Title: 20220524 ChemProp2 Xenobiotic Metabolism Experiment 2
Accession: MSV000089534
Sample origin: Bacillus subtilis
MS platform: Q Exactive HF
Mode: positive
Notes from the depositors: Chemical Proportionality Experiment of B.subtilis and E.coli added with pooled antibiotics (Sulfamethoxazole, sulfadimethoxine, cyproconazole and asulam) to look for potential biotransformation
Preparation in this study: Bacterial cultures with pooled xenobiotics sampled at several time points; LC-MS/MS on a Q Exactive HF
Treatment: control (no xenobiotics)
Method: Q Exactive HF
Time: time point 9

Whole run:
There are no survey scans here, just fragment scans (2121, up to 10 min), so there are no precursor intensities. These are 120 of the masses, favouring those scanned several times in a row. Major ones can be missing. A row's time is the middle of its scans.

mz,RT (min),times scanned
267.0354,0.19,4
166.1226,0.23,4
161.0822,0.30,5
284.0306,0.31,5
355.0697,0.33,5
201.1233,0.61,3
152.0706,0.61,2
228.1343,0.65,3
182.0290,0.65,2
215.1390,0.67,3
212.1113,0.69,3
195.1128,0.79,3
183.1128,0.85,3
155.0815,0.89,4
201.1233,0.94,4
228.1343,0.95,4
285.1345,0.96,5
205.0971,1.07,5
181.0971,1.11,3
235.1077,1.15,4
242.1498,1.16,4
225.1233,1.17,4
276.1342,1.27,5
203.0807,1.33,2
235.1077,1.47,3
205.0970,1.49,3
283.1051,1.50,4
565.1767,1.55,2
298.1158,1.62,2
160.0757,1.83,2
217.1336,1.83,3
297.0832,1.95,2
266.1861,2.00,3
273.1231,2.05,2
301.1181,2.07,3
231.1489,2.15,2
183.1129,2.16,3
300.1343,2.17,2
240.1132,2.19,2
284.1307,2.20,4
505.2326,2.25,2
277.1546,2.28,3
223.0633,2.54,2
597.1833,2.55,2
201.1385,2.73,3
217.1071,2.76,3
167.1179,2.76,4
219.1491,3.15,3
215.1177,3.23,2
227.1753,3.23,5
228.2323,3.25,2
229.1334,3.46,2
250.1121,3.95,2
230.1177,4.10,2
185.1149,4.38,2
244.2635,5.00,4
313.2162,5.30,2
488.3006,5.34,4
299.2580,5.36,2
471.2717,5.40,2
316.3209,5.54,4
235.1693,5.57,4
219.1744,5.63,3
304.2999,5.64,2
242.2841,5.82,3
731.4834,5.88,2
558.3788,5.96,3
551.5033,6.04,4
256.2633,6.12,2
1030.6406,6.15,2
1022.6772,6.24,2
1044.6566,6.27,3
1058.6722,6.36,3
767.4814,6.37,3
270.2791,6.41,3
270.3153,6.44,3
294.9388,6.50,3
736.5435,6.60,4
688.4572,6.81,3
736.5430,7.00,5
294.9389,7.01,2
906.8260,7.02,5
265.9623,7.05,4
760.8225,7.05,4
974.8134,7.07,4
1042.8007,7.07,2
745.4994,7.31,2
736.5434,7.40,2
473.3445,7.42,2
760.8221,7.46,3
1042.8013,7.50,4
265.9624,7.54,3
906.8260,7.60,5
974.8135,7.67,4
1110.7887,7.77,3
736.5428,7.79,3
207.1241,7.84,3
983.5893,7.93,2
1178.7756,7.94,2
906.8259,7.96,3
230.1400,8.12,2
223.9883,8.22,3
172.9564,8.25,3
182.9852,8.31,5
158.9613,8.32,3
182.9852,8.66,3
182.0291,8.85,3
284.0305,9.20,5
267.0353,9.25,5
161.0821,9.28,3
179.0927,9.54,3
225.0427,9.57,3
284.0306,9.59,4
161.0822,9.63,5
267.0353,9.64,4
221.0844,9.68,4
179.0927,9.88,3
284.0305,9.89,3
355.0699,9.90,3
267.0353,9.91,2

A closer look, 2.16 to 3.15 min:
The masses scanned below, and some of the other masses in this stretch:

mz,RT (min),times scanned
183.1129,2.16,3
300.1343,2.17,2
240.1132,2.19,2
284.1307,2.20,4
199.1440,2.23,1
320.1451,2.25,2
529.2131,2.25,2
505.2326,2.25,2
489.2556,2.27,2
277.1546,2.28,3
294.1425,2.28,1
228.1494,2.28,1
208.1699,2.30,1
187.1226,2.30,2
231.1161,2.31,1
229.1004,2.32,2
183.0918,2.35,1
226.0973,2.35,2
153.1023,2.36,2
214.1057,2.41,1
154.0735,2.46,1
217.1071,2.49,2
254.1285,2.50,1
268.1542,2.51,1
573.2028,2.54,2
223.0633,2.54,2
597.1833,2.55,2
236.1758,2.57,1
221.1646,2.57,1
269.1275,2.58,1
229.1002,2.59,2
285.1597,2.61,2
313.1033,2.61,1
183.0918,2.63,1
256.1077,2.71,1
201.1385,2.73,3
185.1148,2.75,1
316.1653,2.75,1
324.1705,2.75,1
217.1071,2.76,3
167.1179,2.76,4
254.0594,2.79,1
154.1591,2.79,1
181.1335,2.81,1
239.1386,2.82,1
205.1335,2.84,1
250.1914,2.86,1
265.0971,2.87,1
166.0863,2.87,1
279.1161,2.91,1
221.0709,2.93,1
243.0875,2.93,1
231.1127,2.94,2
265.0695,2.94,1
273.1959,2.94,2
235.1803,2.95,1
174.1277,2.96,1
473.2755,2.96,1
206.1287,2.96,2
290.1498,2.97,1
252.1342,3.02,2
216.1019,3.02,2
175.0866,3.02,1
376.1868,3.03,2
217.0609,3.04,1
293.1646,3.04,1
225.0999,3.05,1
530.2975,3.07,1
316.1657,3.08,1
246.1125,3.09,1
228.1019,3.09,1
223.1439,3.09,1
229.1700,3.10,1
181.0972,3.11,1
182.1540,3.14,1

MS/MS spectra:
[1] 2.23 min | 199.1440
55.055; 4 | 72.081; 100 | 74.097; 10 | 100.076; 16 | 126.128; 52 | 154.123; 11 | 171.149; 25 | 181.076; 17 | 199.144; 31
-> Composition C10H19N2O2+; not identified further. Confidence 1.00. Class: Carboxylic acids and derivatives.
Assigned peaks: 199.144 C10H19N2O2+ precursor; 171.149 C9H19N2O+; 154.123 C9H16NO+; 126.128 C8H16N+; 100.076 C5H10NO+; 74.097 C4H12N+; 72.081 C4H10N+; 55.055 C4H7+

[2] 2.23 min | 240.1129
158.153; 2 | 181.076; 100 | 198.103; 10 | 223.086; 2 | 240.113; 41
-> Likely formula C14H13N3O ([M+H]+, ion C14H14N3O+). Confidence 0.80.
Assigned peaks: 240.113 C14H14N3O+ precursor; 198.103 C12H12N3+; 181.076 C12H9N2+

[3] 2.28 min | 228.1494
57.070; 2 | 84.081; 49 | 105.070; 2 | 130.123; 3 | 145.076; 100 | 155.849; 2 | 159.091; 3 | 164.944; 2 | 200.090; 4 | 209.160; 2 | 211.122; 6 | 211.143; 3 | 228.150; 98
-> Likely formula C14H17N3 ([M+H]+, ion C14H18N3+). Confidence 0.98.
Assigned peaks: 228.150 C14H18N3+ precursor; 145.076 C9H9N2+; 84.081 C5H10N+

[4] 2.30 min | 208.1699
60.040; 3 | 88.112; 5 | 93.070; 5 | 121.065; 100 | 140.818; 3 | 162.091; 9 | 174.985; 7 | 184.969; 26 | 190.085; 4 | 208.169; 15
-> Composition C13H22NO+; not identified further. Confidence 1.00. Class: Phenols.
Assigned peaks: 208.169 C13H22NO+ precursor; 121.065 C8H9O+; 93.070 C7H9+; 88.112 C5H14N+

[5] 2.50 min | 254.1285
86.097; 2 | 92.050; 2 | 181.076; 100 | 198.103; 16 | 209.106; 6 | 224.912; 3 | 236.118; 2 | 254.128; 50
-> Likely formula C15H15N3O ([M+H]+, ion C15H16N3O+). Confidence 0.92.
Structure candidates for C15H15N3O [M+H]+, most likely first: 0.17 CCC(=O)NCc1nccc2c1[nH]c1ccccc12 (in silico); 0.83 something else
Assigned peaks: 254.128 C15H16N3O+ precursor; 198.103 C12H12N3+; 181.076 C12H9N2+

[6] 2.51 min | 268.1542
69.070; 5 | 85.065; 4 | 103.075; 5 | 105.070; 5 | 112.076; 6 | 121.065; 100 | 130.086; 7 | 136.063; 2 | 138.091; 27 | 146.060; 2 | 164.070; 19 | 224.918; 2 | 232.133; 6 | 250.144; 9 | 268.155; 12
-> Likely formula C14H21NO4 ([M+H]+, ion C14H22NO4+). Confidence 0.99. Class: Phenols.
Structure candidates for C14H21NO4 [M+H]+, most likely first: 0.22 CC(C)(CO)C(O)C(=O)NCCc1ccc(O)cc1 (in silico); 0.78 something else
Assigned peaks: 268.155 C14H22NO4+ precursor; 250.144 C14H20NO3+; 232.133 C14H18NO2+; 164.070 C9H10NO2+; 138.091 C8H12NO+; 130.086 C6H12NO2+; 121.065 C8H9O+; 112.076 C6H10NO+; 105.070 C8H9+; 103.075 C5H11O2+; 69.070 C5H9+

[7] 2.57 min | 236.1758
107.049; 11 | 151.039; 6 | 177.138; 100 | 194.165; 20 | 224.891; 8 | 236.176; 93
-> Likely formula C13H21N3O ([M+H]+, ion C13H22N3O+). Confidence 0.91.
Assigned peaks: 236.176 C13H22N3O+ precursor; 194.165 C11H20N3+; 177.138 C11H17N2+; 107.049 C7H7O+

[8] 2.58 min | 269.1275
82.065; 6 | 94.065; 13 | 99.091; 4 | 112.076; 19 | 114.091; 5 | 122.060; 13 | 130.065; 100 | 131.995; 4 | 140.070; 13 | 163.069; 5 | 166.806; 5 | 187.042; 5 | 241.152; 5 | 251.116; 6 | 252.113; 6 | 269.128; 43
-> Composition C16H17N2O2+; not identified further. Confidence 0.99.
Assigned peaks: 269.128 C16H17N2O2+ precursor; 140.070 C7H10NO2+; 130.065 C9H8N+; 122.060 C7H8NO+; 114.091 C6H12NO+; 112.076 C6H10NO+; 94.065 C6H8N+; 82.065 C5H8N+

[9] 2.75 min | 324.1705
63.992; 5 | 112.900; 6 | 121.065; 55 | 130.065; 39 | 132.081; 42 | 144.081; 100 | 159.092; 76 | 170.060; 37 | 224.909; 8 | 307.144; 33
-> Likely formula C19H21N3O2 ([M+H]+, ion C19H22N3O2+). Confidence 0.98. Class: Carboxylic acids and derivatives.
Structure candidates for C19H21N3O2 [M+H]+, most likely first: 0.44 NC(Cc1c[nH]c2ccccc12)C(=O)NCCc1ccc(O)cc1; 0.56 something else
Assigned peaks: 307.144 C19H19N2O2+; 170.060 C11H8NO+; 159.092 C10H11N2+; 144.081 C10H10N+; 132.081 C9H10N+; 130.065 C9H8N+; 121.065 C8H9O+

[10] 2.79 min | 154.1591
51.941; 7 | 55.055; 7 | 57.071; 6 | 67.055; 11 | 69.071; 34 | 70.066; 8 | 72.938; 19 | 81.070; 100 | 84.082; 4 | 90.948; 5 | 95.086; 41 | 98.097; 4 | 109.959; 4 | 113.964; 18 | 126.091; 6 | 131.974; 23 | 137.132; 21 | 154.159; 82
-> Composition C10H20N+; not identified further. Possibly formed in the source. Confidence 1.00.
Assigned peaks: 154.159 C10H20N+ precursor; 137.132 C10H17+; 95.086 C7H11+; 81.070 C6H9+; 70.066 C4H8N+; 69.071 C5H9+; 67.055 C5H7+; 57.071 C4H9+; 55.055 C4H7+

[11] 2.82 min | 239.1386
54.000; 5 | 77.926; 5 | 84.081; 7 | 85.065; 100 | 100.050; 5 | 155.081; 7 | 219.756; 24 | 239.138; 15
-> Composition C12H19N2O3+; not identified further. Confidence 0.92.
Structure candidates for C12H18N2O3 [M+H]+, most likely first: 0.12 3-(4-oxopentyl)-1,3-diazaspiro[4.4]nonane-2,4-dione, CC(=O)CCCN1C(=O)NC2(CCCC2)C1=O; 0.88 something else
Assigned peaks: 239.138 C12H19N2O3+ precursor; 155.081 C7H11N2O2+; 85.065 C5H9O+; 84.081 C5H10N+

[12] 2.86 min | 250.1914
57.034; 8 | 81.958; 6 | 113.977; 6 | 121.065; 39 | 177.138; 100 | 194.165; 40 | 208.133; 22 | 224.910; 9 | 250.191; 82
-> Likely formula C14H23N3O ([M+H]+, ion C14H24N3O+). Confidence 0.94.
Assigned peaks: 250.191 C14H24N3O+ precursor; 194.165 C11H20N3+; 177.138 C11H17N2+; 121.065 C8H9O+; 57.034 C3H5O+

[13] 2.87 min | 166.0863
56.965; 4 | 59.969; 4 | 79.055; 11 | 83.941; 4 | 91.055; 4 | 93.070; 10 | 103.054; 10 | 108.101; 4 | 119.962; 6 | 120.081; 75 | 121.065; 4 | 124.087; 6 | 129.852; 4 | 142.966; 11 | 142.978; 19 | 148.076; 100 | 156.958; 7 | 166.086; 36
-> Likely formula C9H11NO2 ([M+H]+, ion C9H12NO2+). Confidence 0.82.
Structure candidates for C9H11NO2 [M+H]+, most likely first: 0.14 Atrolactamide, CC(O)(C(N)=O)c1ccccc1; 0.86 something else
Assigned peaks: 166.086 C9H12NO2+ precursor; 148.076 C9H10NO+; 121.065 C8H9O+; 120.081 C8H10N+; 103.054 C8H7+; 93.070 C7H9+; 91.055 C7H7+; 79.055 C6H7+

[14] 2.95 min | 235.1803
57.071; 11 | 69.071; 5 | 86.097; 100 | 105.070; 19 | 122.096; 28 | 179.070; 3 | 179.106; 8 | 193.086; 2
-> Likely formula C14H22N2O ([M+H]+, ion C14H23N2O+). Confidence 0.99.
Assigned peaks: 122.096 C8H12N+; 105.070 C8H9+; 86.097 C5H12N+; 69.071 C5H9+; 57.071 C4H9+

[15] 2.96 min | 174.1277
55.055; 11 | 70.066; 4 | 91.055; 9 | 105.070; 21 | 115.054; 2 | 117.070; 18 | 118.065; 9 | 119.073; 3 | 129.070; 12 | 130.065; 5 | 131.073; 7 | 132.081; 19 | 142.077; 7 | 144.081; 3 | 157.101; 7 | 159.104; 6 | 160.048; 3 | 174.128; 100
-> Composition C12H16N+; not identified further. Confidence 1.00.
Assigned peaks: 174.128 C12H16N+ precursor; 159.104 C11H13N+•; 157.101 C12H13+; 144.081 C10H10N+; 142.077 C11H10+•; 132.081 C9H10N+; 131.073 C9H9N+•; 130.065 C9H8N+; 129.070 C10H9+; 118.065 C8H8N+; 117.070 C9H9+; 115.054 C9H7+; 105.070 C8H9+; 91.055 C7H7+; 70.066 C4H8N+; 55.055 C4H7+

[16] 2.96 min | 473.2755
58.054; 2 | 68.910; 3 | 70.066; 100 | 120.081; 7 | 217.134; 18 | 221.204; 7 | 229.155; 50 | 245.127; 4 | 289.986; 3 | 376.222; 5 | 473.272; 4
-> Likely formula C25H36N4O5 ([M+H]+, ion C25H37N4O5+). Confidence 0.94. Class: Polypeptides.
Structure candidates for C25H36N4O5 [M+H]+, most likely first: 0.16 CCC(C)C(NC(=O)C1CCCN1C(=O)C(Cc1ccccc1)NC(=O)C1CCCN1)C(=O)O (in silico); 0.05 CC(C)CC(NC(=O)C1CCCN1C(=O)C(Cc1ccccc1)NC(=O)C1CCCN1)C(=O)O (in silico); 0.79 something else
Assigned peaks: 473.272 C25H37N4O5+ precursor; 229.155 C11H21N2O3+; 217.134 C13H17N2O+; 120.081 C8H10N+; 70.066 C4H8N+

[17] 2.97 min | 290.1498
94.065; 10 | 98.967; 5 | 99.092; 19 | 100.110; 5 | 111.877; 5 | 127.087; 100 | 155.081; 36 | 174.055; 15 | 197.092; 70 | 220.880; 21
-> Likely formula C15H19N3O3 ([M+H]+, ion C15H20N3O3+). Confidence 0.95.
Assigned peaks: 197.092 C9H13N2O3+; 174.055 C10H8NO2+; 155.081 C7H11N2O2+; 127.087 C6H11N2O+; 99.092 C5H11N2+; 94.065 C6H8N+

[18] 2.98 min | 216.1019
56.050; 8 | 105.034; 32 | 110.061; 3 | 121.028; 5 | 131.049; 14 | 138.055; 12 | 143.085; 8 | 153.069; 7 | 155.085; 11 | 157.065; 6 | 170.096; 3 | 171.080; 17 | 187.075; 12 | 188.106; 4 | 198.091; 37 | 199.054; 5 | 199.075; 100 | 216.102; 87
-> Likely formula C13H13NO2 ([M+H]+, ion C13H14NO2+). Confidence 0.80.
Assigned peaks: 216.102 C13H14NO2+ precursor; 199.075 C13H11O2+; 198.091 C13H12NO+; 187.075 C12H11O2+; 157.065 C11H9O+; 155.085 C12H11+; 153.069 C12H9+; 143.085 C11H11+; 138.055 C7H8NO2+; 131.049 C9H7O+; 121.028 C7H5O2+; 105.034 C7H5O+; 56.050 C3H6N+

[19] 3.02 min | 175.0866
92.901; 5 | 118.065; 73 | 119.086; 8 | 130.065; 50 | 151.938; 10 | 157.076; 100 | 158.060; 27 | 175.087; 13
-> Composition C10H11N2O+; not identified further. Possibly formed in the source. Confidence 1.00.
Assigned peaks: 175.087 C10H11N2O+ precursor; 158.060 C10H8NO+; 157.076 C10H9N2+; 130.065 C9H8N+; 119.086 C9H11+; 118.065 C8H8N+

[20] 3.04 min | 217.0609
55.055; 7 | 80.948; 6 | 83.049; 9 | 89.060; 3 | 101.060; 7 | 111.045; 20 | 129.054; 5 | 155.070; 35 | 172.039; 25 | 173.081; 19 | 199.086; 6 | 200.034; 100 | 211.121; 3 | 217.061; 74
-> Best ion formula, uncertain: C11H9N2O3+. Confidence 0.55.
Assigned peaks: 217.061 C11H9N2O3+ precursor; 200.034 C11H6NO3+; 172.039 C10H6NO2+

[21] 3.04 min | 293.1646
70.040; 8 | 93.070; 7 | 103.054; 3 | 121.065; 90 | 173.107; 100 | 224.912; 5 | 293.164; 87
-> Composition C19H21N2O+; not identified further. Confidence 1.00.
Assigned peaks: 293.164 C19H21N2O+ precursor; 173.107 C11H13N2+; 121.065 C8H9O+; 93.070 C7H9+

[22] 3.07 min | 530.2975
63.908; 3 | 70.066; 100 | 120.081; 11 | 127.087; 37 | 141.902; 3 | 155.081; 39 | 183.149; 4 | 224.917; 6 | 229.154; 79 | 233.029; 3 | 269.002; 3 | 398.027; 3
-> Likely formula C27H39N5O6 ([M+H]+, ion C27H40N5O6+). Confidence 0.96. Class: Polypeptides.
Structure candidates for C27H39N5O6 [M+H]+, most likely first: 0.49 CCC(C)C(NC(=O)C1CCCN1C(=O)C(Cc1ccccc1)NC(=O)C1CCCN1C(=O)CN)C(=O)O; 0.21 CC(C)CC(NC(=O)C1CCCN1C(=O)C(Cc1ccccc1)NC(=O)C1CCCN1C(=O)CN)C(=O)O; 0.30 something else
Assigned peaks: 229.154 C11H21N2O3+; 183.149 C10H19N2O+; 155.081 C7H11N2O2+; 127.087 C6H11N2O+; 120.081 C8H10N+; 70.066 C4H8N+

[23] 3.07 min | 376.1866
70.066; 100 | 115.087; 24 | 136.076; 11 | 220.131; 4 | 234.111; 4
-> Likely formula C19H25N3O5 ([M+H]+, ion C19H26N3O5+). Confidence 0.97. Class: Carboxylic acids and derivatives.
Structure candidates for C19H25N3O5 [M+H]+, most likely first: 0.14 CC(C)C(=O)C(=O)NC(Cc1ccc(O)cc1)C(=O)N1CCCC1C(N)=O (in silico); 0.86 something else
Assigned peaks: 136.076 C8H10NO+; 115.087 C5H11N2O+; 70.066 C4H8N+

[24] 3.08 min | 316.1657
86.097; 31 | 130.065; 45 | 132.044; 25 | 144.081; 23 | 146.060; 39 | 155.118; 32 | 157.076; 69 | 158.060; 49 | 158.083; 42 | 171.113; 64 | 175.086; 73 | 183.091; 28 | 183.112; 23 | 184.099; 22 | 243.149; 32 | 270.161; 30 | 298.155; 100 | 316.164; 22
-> Level 3: C17H21N3O3 | [M+H]+ | CC(C)CC1NC(=O)C2CC3(O)c4ccccc4NC3N2C1=O or isomer. Class: Organoheterocyclic compounds / Indoles and derivatives.
Assigned peaks: 316.164 C17H22N3O3+ precursor; 298.155 C17H20N3O2+; 270.161 C16H20N3O+; 243.149 C15H19N2O+; 183.112 C9H15N2O2+; 175.086 C10H11N2O+; 171.113 C8H15N2O2+; 158.083 C10H10N2+•; 158.060 C10H8NO+; 157.076 C10H9N2+; 155.118 C8H15N2O+; 146.060 C9H8NO+; 144.081 C10H10N+; 132.044 C8H6NO+; 130.065 C9H8N+; 86.097 C5H12N+

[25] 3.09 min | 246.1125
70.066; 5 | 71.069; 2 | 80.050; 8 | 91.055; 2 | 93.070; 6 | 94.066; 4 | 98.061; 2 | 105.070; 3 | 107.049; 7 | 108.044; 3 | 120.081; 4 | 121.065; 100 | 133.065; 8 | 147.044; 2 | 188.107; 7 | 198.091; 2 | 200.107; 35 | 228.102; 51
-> Composition C14H16NO3+; not identified further. Confidence 1.00.
Assigned peaks: 228.102 C14H14NO2+; 200.107 C13H14NO+; 188.107 C12H14NO+; 133.065 C9H9O+; 121.065 C8H9O+; 107.049 C7H7O+; 93.070 C7H9+; 80.050 C5H6N+; 70.066 C4H8N+

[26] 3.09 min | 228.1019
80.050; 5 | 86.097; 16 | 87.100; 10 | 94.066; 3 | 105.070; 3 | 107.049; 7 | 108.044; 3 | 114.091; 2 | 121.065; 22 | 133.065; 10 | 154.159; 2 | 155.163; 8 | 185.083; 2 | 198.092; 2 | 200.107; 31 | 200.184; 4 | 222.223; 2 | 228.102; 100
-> Composition C14H14NO2+; not identified further. Confidence 0.99.
Assigned peaks: 228.102 C14H14NO2+ precursor; 200.107 C13H14NO+; 198.092 C13H12NO+; 133.065 C9H9O+; 121.065 C8H9O+; 108.044 C6H6NO+; 107.049 C7H7O+; 105.070 C8H9+; 94.066 C6H8N+; 80.050 C5H6N+

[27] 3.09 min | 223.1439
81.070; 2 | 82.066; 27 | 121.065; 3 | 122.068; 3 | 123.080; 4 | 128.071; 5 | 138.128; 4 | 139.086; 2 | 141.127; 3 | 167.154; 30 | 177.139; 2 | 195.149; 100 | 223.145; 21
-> Composition C12H19N2O2+; not identified further. Confidence 1.00. Class: Carboxylic acids and derivatives.
Assigned peaks: 223.145 C12H19N2O2+ precursor; 195.149 C11H19N2O+; 167.154 C10H19N2+; 138.128 C9H16N+; 128.071 C6H10NO2+; 82.066 C5H8N+

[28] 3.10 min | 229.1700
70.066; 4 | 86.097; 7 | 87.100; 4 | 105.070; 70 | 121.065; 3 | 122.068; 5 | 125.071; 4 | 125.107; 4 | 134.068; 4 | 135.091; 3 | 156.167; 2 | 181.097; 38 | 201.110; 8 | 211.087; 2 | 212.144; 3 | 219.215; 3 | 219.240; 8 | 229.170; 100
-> Composition C15H21N2+; not identified further. Confidence 0.94.
Assigned peaks: 229.170 C15H21N2+ precursor; 125.107 C7H13N2+; 105.070 C8H9+; 86.097 C5H12N+; 70.066 C4H8N+

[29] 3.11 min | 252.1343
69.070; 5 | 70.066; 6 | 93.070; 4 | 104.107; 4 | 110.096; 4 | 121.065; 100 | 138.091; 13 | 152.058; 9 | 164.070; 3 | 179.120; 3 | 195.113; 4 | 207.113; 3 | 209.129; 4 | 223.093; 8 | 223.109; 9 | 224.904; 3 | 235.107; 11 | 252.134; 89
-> Best ion formula, uncertain: C12H18N3O3+. Confidence 0.53.
Assigned peaks: 252.134 C12H18N3O3+ precursor; 223.109 C11H15N2O3+; 209.129 C11H17N2O2+; 138.091 C8H12NO+; 121.065 C8H9O+; 70.066 C4H8N+; 69.070 C5H9+

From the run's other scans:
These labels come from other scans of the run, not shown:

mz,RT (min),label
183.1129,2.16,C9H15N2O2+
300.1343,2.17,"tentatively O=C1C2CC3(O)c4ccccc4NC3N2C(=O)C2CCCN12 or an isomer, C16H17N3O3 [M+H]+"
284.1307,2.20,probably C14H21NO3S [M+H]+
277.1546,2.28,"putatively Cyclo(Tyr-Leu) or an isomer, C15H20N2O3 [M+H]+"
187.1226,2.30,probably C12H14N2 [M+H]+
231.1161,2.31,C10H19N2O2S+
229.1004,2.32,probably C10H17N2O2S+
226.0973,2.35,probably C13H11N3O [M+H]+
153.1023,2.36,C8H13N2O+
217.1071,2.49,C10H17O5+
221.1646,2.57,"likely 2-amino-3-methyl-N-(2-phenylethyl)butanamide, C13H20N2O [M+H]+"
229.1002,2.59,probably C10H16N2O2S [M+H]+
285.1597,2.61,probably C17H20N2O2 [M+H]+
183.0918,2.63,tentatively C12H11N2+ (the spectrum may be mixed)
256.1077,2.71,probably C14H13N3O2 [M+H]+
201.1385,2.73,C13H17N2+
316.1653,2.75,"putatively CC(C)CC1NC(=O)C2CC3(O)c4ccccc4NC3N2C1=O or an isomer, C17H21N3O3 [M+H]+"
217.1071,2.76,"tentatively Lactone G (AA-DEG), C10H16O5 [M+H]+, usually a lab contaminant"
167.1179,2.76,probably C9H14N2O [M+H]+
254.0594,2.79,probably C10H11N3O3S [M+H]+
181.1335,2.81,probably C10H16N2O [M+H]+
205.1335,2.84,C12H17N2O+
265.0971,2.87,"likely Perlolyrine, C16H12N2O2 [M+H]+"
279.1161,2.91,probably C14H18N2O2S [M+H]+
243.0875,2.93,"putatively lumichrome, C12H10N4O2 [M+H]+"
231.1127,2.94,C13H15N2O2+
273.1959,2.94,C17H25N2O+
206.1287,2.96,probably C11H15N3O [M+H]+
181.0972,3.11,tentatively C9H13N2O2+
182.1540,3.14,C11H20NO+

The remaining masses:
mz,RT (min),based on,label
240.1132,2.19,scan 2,probably C14H13N3O [M+H]+
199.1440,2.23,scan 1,C10H19N2O2+
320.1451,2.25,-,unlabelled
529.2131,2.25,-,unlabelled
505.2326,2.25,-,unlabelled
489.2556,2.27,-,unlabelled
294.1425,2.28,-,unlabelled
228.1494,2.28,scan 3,probably C14H17N3 [M+H]+
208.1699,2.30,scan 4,C13H22NO+
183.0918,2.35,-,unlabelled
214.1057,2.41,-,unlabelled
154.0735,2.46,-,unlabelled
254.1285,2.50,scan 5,probably C15H15N3O [M+H]+
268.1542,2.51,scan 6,probably C14H21NO4 [M+H]+
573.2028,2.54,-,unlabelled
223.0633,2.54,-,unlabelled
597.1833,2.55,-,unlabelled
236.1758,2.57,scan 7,probably C13H21N3O [M+H]+
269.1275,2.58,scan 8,C16H17N2O2+
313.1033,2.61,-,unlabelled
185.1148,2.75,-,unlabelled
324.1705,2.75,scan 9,probably C19H21N3O2 [M+H]+
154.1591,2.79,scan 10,C10H20N+
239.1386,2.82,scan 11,C12H19N2O3+
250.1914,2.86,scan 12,probably C14H23N3O [M+H]+
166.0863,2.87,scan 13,probably C9H11NO2 [M+H]+
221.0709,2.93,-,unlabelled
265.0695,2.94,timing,probably [M+Na]+ of the molecule that gives 243.0875 (putatively lumichrome)
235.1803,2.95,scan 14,probably C14H22N2O [M+H]+
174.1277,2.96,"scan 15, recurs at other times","C12H16N+ (perhaps background, or a peak's tail)"
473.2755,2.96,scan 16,probably C25H36N4O5 [M+H]+
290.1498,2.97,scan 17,probably C15H19N3O3 [M+H]+
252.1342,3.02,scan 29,tentatively C12H18N3O3+
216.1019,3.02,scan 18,probably C13H13NO2 [M+H]+
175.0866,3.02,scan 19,C10H11N2O+
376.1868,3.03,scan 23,probably C19H25N3O5 [M+H]+
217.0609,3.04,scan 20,tentatively C11H9N2O3+
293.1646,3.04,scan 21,C19H21N2O+
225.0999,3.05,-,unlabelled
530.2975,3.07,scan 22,probably C27H39N5O6 [M+H]+
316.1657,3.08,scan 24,"tentatively CC(C)CC1NC(=O)C2CC3(O)c4ccccc4NC3N2C1=O or an isomer, C17H21N3O3 [M+H]+"
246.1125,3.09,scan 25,C14H16NO3+
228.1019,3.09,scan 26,C14H14NO2+
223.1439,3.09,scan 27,C12H19N2O2+
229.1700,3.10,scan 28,C15H21N2+

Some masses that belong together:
- At 2.93 min, 2 masses probably come from one molecule, putatively lumichrome (C12H10N4O2): 243.0875 [M+H]+ and 265.0695 [M+Na]+.